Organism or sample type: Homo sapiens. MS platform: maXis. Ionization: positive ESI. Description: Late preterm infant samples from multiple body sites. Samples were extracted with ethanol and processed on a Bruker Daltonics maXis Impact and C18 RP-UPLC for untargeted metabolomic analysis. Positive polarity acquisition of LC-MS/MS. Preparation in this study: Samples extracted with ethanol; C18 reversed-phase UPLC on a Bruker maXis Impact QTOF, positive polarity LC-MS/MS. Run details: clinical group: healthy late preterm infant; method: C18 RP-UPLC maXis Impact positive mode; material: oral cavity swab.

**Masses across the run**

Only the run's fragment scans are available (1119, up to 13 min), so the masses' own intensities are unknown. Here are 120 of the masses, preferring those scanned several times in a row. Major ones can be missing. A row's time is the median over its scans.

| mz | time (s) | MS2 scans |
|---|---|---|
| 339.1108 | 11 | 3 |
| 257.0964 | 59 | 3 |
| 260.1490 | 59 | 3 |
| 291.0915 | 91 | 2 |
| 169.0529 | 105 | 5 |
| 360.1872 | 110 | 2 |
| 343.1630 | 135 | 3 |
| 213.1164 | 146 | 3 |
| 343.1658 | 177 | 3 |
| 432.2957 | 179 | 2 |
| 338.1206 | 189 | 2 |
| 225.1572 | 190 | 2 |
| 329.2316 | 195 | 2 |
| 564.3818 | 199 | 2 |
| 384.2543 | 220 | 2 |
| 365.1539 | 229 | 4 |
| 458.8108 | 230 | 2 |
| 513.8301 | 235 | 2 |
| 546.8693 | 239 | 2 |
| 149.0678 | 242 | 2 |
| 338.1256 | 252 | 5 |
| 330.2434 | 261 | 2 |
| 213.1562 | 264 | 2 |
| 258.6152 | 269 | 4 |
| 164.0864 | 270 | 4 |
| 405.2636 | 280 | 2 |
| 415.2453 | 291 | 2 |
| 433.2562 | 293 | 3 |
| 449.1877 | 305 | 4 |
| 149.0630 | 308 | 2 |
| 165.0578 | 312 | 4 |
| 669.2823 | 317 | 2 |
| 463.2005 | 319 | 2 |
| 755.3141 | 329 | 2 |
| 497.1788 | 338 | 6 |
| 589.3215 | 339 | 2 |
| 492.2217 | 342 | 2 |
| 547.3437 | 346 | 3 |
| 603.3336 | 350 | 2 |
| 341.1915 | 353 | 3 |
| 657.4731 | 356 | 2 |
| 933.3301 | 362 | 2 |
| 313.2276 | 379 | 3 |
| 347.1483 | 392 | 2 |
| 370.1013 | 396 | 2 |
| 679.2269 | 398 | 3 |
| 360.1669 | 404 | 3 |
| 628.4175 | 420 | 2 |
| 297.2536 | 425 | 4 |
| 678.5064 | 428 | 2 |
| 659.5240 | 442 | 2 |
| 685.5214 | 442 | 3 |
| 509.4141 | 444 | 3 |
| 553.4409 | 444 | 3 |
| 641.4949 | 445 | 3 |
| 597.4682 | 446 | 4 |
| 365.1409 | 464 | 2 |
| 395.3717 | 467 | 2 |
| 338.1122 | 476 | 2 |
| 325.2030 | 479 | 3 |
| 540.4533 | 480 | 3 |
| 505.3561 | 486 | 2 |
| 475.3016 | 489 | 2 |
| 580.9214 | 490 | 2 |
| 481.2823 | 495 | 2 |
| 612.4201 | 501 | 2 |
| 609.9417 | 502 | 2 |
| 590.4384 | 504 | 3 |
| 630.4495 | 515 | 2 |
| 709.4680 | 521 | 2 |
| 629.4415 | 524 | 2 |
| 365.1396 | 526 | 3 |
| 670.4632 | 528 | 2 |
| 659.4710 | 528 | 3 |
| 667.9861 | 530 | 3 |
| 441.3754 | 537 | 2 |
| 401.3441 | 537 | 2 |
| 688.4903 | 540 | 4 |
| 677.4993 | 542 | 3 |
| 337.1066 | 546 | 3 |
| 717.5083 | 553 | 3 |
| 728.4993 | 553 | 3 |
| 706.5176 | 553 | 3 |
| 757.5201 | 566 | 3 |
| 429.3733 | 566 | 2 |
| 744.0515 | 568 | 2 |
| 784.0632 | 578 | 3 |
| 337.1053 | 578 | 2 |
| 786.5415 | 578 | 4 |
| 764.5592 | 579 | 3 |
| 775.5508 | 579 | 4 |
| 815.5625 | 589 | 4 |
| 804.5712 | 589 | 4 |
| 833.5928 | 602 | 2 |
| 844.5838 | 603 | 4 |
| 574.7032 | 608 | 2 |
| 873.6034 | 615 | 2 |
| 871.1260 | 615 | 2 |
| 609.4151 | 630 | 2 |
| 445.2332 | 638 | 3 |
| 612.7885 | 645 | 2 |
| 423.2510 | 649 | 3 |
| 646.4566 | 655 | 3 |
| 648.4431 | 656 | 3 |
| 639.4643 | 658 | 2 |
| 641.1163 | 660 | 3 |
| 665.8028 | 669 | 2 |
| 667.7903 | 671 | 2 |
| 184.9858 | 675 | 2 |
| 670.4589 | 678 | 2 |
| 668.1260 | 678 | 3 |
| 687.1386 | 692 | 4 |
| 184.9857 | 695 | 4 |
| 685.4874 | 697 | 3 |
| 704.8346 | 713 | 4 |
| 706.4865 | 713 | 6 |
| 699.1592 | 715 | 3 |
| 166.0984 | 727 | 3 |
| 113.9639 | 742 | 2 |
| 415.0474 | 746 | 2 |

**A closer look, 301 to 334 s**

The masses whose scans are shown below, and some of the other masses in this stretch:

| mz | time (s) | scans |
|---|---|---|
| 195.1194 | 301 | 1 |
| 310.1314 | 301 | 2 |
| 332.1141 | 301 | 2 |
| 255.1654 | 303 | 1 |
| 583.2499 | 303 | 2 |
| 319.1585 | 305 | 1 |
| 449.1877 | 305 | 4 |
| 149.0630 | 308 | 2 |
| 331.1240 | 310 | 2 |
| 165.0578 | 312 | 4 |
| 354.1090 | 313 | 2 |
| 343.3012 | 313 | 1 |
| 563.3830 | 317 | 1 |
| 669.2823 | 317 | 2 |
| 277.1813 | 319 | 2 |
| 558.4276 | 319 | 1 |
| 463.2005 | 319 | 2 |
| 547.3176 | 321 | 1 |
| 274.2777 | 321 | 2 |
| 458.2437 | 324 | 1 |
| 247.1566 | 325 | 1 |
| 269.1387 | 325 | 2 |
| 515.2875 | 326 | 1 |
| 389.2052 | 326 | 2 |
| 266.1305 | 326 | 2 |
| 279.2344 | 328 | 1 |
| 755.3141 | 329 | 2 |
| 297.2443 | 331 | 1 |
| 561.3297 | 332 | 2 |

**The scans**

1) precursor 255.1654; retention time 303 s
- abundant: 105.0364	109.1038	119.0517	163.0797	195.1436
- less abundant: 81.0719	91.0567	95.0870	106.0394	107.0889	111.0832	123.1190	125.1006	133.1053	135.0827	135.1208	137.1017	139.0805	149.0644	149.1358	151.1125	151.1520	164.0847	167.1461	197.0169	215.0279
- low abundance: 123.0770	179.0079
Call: Losses from the precursor: C2H4O2 to 195.1436. Low-mass fragments fit 95.0870 C7H11+, 81.0719 C6H9+. No formula scored well. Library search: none.

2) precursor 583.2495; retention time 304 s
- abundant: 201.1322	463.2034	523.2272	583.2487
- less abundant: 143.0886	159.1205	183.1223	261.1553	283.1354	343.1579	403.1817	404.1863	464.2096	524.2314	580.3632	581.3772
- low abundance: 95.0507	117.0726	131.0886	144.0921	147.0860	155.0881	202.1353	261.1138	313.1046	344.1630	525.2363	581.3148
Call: Tentative composition C33H35N4O6+. This scan alone may not settle the call. Confidence 0.64.
Assigned peaks: 95.0507 = C6H7O+ | 183.1223 = C8H15N4O+ | 261.1553 = C10H21N4O4+ | 283.1354 = C18H19O3+ | 523.2272 = C32H31N2O5+ (CH4N2O lost)

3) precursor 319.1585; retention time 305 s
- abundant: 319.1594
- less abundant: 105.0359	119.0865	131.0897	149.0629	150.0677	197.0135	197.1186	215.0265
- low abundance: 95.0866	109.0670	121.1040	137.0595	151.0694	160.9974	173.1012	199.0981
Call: Losses from the precursor: C6H10O4 to 173.1012. Low-mass fragments fit 95.0866 C7H11+. No formula scored well. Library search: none.

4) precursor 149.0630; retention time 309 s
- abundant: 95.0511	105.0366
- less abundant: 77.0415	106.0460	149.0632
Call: Tentative formulas, best first: C6H13O2S+ 0.82. If C6H13O2S+: fragments: 105.0366 C4H9OS+, 95.0511 C6H7O+, 77.0415 C3H9S+. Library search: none.

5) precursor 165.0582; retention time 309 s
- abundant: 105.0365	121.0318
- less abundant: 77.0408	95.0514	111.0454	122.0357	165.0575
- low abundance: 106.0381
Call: Losses from the precursor: C2H4O2 to 105.0365. Tentative formulas, best first: C6H13O3S+ 0.70. The first would be C6H12O3S as [M+H]+. If C6H13O3S+: peaks explained: 121.0318 C4H9O2S+, 111.0454 C6H7O2+, 105.0365 C4H9OS+, 77.0408 C3H9S+. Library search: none.

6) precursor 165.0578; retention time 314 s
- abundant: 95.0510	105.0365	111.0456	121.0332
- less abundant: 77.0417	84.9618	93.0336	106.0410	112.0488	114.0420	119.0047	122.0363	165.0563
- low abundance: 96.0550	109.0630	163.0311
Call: Losses from the precursor: C2H4O2 to 105.0365. Tentative formulas, best first: C6H13O3S+ 0.73. The first would be C6H12O3S as [M+H]+. If C6H13O3S+: assigned product ions: 121.0332 C4H9O2S+, 111.0456 C6H7O2+, 105.0365 C4H9OS+, 95.0510 C6H7O+, 93.0336 C6H5O+, 77.0417 C3H9S+. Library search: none.

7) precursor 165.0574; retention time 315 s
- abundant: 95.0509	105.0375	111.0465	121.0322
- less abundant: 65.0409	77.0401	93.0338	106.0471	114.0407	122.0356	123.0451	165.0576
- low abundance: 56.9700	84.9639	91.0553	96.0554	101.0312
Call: Losses from the precursor: C2H4O2 to 105.0375. Low-mass fragments fit 95.0509 C6H7O+. Tentative formulas, best first: C6H13O3S+ 0.20. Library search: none.

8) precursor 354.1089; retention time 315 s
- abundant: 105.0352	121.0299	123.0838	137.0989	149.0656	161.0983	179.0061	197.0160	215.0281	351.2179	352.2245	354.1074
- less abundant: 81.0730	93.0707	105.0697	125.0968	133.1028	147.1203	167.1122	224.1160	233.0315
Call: Tentative formulas, best first: C16H18F2N3O2S+ 0.86. The first would be C16H17F2N3O2S as [M+H]+. If C16H18F2N3O2S+: fragment formulas: 224.1160 C14H14N3+, 137.0989 C6H14FO2+, 125.0968 C8H13O+, 121.0299 C7H5O2+. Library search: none.

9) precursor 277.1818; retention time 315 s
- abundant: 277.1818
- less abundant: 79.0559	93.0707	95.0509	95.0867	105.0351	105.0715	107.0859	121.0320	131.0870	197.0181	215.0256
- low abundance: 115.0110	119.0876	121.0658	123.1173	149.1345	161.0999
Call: Tentative composition C17H25O3+. Confidence 0.65.
Assigned peaks: 79.0559 = C6H7+ (C11H18O3 lost) | 93.0707 = C7H9+ (C10H16O3 lost) | 95.0509 = C6H7O+ (C11H18O2 lost) | 95.0867 = C7H11+ (C10H14O3 lost) | 105.0351 = C7H5O+ (C10H20O2 lost) | 105.0715 = C8H9+ (C9H16O3 lost) | 107.0859 = C8H11+ (C9H14O3 lost) | 119.0876 = C9H11+ (C8H14O3 lost) | 121.0658 = C8H9O+ (C9H16O2 lost) | 123.1173 = C9H15+ (C8H10O3 lost) | 131.0870 = C10H11+ (C7H14O3 lost) | 149.1345 = C11H17+ (C6H8O3 lost) | 277.1818 = C17H25O3+ (precursor)

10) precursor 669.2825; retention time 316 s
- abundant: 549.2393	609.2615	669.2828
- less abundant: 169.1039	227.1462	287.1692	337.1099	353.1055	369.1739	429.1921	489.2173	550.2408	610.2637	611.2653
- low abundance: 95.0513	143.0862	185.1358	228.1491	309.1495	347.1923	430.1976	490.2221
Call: C36H40F3N2O7+ fits the precursor's mass; [M+H]+ of C36H39F3N2O7. Structure not assigned.
Assigned peaks: 95.0513 = C3H8FO2+ | 489.2173 = C30H28F3N2O+ (C6H12O6 lost) | 609.2615 = C34H36F3N2O5+ (C2H4O2 lost) | 669.2828 = C36H40F3N2O7+ (precursor)

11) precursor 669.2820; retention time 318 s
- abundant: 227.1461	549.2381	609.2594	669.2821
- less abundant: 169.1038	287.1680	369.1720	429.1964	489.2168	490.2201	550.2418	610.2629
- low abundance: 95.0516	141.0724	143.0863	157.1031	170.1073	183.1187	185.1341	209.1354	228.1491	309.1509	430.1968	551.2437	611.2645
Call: Tentative composition C30H46NaO15+. This scan alone may not settle the call. Confidence 0.65.
Assigned peaks: 143.0863 = C11H11+ | 185.1341 = C14H17+ | 227.1461 = C16H19O+ | 287.1680 = C18H23O3+ | 309.1509 = C20H21O3+ | 429.1964 = C17H33O12+ | 489.2168 = C19H37O14+ (C11H9NaO lost) | 669.2821 = C30H46NaO15+ (precursor)

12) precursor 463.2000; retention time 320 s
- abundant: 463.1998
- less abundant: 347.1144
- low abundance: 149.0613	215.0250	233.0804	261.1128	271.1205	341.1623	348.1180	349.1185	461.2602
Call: Likely formula C22H32O9 ([M+Na]+, ion C22H32NaO9+). This scan alone may not settle the call. Confidence 0.70.
Assigned peaks: 149.0613 = C9H9O2+ | 347.1144 = C16H20NaO7+ (C6H12O2 lost) | 463.1998 = C22H32NaO9+ (precursor)

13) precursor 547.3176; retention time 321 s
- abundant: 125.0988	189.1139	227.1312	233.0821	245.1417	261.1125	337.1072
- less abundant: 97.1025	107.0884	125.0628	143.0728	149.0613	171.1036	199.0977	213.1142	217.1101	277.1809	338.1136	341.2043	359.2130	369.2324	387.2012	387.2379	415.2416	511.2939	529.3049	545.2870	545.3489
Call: Losses from the precursor: H2O to 529.3049. Low-mass fragments fit 97.1025 C7H13+. Tentative formulas, best first: C33H43N2O5+ 0.18. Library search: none.

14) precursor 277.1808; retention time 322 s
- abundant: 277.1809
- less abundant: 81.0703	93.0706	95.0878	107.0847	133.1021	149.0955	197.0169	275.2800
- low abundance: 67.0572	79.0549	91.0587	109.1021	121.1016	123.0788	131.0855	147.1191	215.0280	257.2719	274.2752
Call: Composition C17H25O3+; not identified further. This scan alone may not settle the call.

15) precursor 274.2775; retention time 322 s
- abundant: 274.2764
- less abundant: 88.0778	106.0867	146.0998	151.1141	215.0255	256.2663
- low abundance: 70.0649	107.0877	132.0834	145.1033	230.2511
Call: Composition C16H36NO2+; not identified further. Confidence 1.00.
Assigned peaks: 70.0649 = C4H8N+ | 88.0778 = C4H10NO+ (C12H26O lost) | 106.0867 = C4H12NO2+ (C12H24 lost) | 256.2663 = C16H34NO+ (H2O lost) | 274.2764 = C16H36NO2+ (precursor)
Possible structures for C16H35NO2 [M+H]+ (probability): 18% Lauryldiethanolamine, CCCCCCCCCCCCN(CCO)CCO | 82% something else

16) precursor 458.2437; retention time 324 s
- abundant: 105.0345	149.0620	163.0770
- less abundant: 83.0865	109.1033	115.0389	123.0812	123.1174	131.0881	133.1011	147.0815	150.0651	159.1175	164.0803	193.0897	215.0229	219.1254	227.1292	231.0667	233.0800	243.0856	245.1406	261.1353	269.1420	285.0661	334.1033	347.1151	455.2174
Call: Comes out with scan 12, and the two masses fit one molecule, C22H32O9, as [M+Na]+ there and [M+NH4]+ here. The ion is then C22H36NO9+.
Assigned peaks: 83.0865 = C6H11+ | 105.0345 = C7H5O+ | 115.0389 = C5H7O3+ | 123.0812 = C8H11O+ | 123.1174 = C9H15+ | 133.1011 = C10H13+ | 147.0815 = C10H11O+ | 159.1175 = C12H15+ | 163.0770 = C10H11O2+ | 227.1292 = C12H19O4+ | 231.0667 = C13H11O4+ | 233.0800 = C13H13O4+ | 243.0856 = C11H15O6+ | 245.1406 = C12H21O5+ | 261.1353 = C12H21O6+ (C10H15NO3 lost) | 269.1420 = C14H21O5+ (C8H15NO4 lost)

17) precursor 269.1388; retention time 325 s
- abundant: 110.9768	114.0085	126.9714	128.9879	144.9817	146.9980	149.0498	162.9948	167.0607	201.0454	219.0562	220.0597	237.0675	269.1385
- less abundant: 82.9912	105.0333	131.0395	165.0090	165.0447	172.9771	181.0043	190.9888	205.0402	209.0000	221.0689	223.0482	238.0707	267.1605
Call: Probably not a sample metabolite as such: calcium adduct ion, CaC8H25N2O5+. Confidence 0.68.

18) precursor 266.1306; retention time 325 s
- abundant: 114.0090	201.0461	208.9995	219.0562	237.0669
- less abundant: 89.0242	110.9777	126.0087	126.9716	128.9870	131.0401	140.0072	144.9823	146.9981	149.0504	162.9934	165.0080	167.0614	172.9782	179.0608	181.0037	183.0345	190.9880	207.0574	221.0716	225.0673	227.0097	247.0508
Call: Losses from the precursor: C2H7N to 221.0716, C3H9N to 207.0574. No formula scored well. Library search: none.

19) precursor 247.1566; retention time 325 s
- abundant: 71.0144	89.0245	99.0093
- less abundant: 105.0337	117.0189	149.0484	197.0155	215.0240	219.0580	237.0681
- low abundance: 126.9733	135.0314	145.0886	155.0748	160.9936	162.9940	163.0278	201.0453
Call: Likely formula C12H22O5 ([M+H]+, ion C12H23O5+). This scan alone may not settle the call. Confidence 0.86.
Assigned peaks: 71.0144 = C3H3O2+ (C9H20O3 lost) | 89.0245 = C3H5O3+ (C9H18O2 lost) | 99.0093 = C4H3O3+ | 105.0337 = C7H5O+ | 117.0189 = C4H5O4+ (C8H18O lost)
Possible structures for C12H22O5 [M+H]+ (probability): 10% dibutyl (s)-malate, CCCCOC(=O)CC(O)C(=O)OCCCC | 90% something else

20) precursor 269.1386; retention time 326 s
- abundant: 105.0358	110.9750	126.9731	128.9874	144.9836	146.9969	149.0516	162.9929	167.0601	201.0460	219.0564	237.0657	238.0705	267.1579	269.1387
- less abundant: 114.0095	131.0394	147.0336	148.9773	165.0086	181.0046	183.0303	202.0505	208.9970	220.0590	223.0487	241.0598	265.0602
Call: Elutes with scan 19, and the two masses fit one molecule, C12H22O5, as [M+H]+ there and [M+Na]+ here. Going by this scan only: Probably not a sample metabolite as such: calcium adduct ion, CaC8H25N2O5+. Confidence 0.68.

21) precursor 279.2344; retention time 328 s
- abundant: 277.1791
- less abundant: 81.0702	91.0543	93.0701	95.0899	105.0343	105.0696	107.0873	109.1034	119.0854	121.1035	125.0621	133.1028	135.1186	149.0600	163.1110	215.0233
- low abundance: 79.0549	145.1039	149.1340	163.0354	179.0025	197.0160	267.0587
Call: Tentative composition C18H31O2+. Much of the strong signal is not assigned to this ion.

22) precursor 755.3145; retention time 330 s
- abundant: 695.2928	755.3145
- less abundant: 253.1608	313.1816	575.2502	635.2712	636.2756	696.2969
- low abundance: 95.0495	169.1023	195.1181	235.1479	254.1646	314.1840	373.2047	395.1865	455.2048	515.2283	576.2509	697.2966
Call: Losses from the precursor: C2H4O2 to 695.2928, C6H12O6 to 575.2502. No formula scored well. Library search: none.

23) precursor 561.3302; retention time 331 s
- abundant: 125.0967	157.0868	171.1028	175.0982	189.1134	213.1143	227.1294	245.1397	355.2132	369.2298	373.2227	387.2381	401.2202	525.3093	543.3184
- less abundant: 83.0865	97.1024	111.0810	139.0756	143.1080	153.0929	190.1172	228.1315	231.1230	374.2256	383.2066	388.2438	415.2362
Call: Tentative composition C28H49O11+.
Assigned peaks: 83.0865 = C6H11+ | 97.1024 = C7H13+ | 111.0810 = C7H11O+ | 125.0967 = C8H13O+ | 139.0756 = C8H11O2+ | 143.1080 = C8H15O2+ | 153.0929 = C9H13O2+ | 157.0868 = C8H13O3+ | 171.1028 = C9H15O3+ | 175.0982 = C8H15O4+ | 189.1134 = C9H17O4+ | 213.1143 = C11H17O4+ | 227.1294 = C12H19O4+ | 231.1230 = C11H19O5+ | 245.1397 = C12H21O5+ | 355.2132 = C19H31O6+ | 369.2298 = C20H33O6+ (C8H16O5 lost) | 373.2227 = C19H33O7+ (C9H16O4 lost) | 383.2066 = C20H31O7+ (C8H18O4 lost) | 387.2381 = C20H35O7+ (C8H14O4 lost) | 401.2202 = C20H33O8+ (C8H16O3 lost) | 415.2362 = C21H35O8+ (C7H14O3 lost) | 525.3093 = C28H45O9+ (2 H2O lost) | 543.3184 = C28H47O10+ (H2O lost)

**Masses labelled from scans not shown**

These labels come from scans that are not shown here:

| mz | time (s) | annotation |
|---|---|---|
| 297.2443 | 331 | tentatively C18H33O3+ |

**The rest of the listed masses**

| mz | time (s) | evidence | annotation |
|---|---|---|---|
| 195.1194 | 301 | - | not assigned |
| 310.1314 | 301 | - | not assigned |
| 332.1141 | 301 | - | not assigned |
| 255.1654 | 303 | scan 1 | not assigned |
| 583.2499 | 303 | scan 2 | tentatively C33H35N4O6+ |
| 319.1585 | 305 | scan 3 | not assigned |
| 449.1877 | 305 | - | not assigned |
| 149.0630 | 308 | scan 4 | not assigned |
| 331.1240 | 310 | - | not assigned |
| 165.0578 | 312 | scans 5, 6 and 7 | not assigned |
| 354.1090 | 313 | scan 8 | not assigned |
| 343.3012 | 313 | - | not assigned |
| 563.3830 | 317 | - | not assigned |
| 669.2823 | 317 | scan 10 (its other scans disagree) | probably C36H39F3N2O7 [M+H]+ |
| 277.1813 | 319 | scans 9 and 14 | tentatively C17H25O3+ |
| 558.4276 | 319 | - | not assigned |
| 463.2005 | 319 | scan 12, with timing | probably [M+Na]+ of the molecule that gives 458.2437 (C22H32O9) |
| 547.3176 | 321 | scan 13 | not assigned |
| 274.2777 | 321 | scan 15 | C16H36NO2+ |
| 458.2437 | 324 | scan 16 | probably C22H32O9 [M+NH4]+ |
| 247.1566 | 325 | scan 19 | probably C12H22O5 [M+H]+ |
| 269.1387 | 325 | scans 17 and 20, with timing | probably [M+Na]+ of the molecule that gives 247.1566 (C12H22O5) |
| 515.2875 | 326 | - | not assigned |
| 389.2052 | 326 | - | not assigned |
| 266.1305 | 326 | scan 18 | not assigned |
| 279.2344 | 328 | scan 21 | tentatively C18H31O2+ (the spectrum may be mixed) |
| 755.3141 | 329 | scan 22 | not assigned |
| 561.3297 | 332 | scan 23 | tentatively C28H49O11+ |

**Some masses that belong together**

- At 324 s, 2 masses probably come from one molecule, C22H32O9: 458.2437 [M+NH4]+ and 463.2005 [M+Na]+.
- At 325 s, 2 masses probably come from one molecule, C12H22O5: 247.1566 [M+H]+ and 269.1387 [M+Na]+.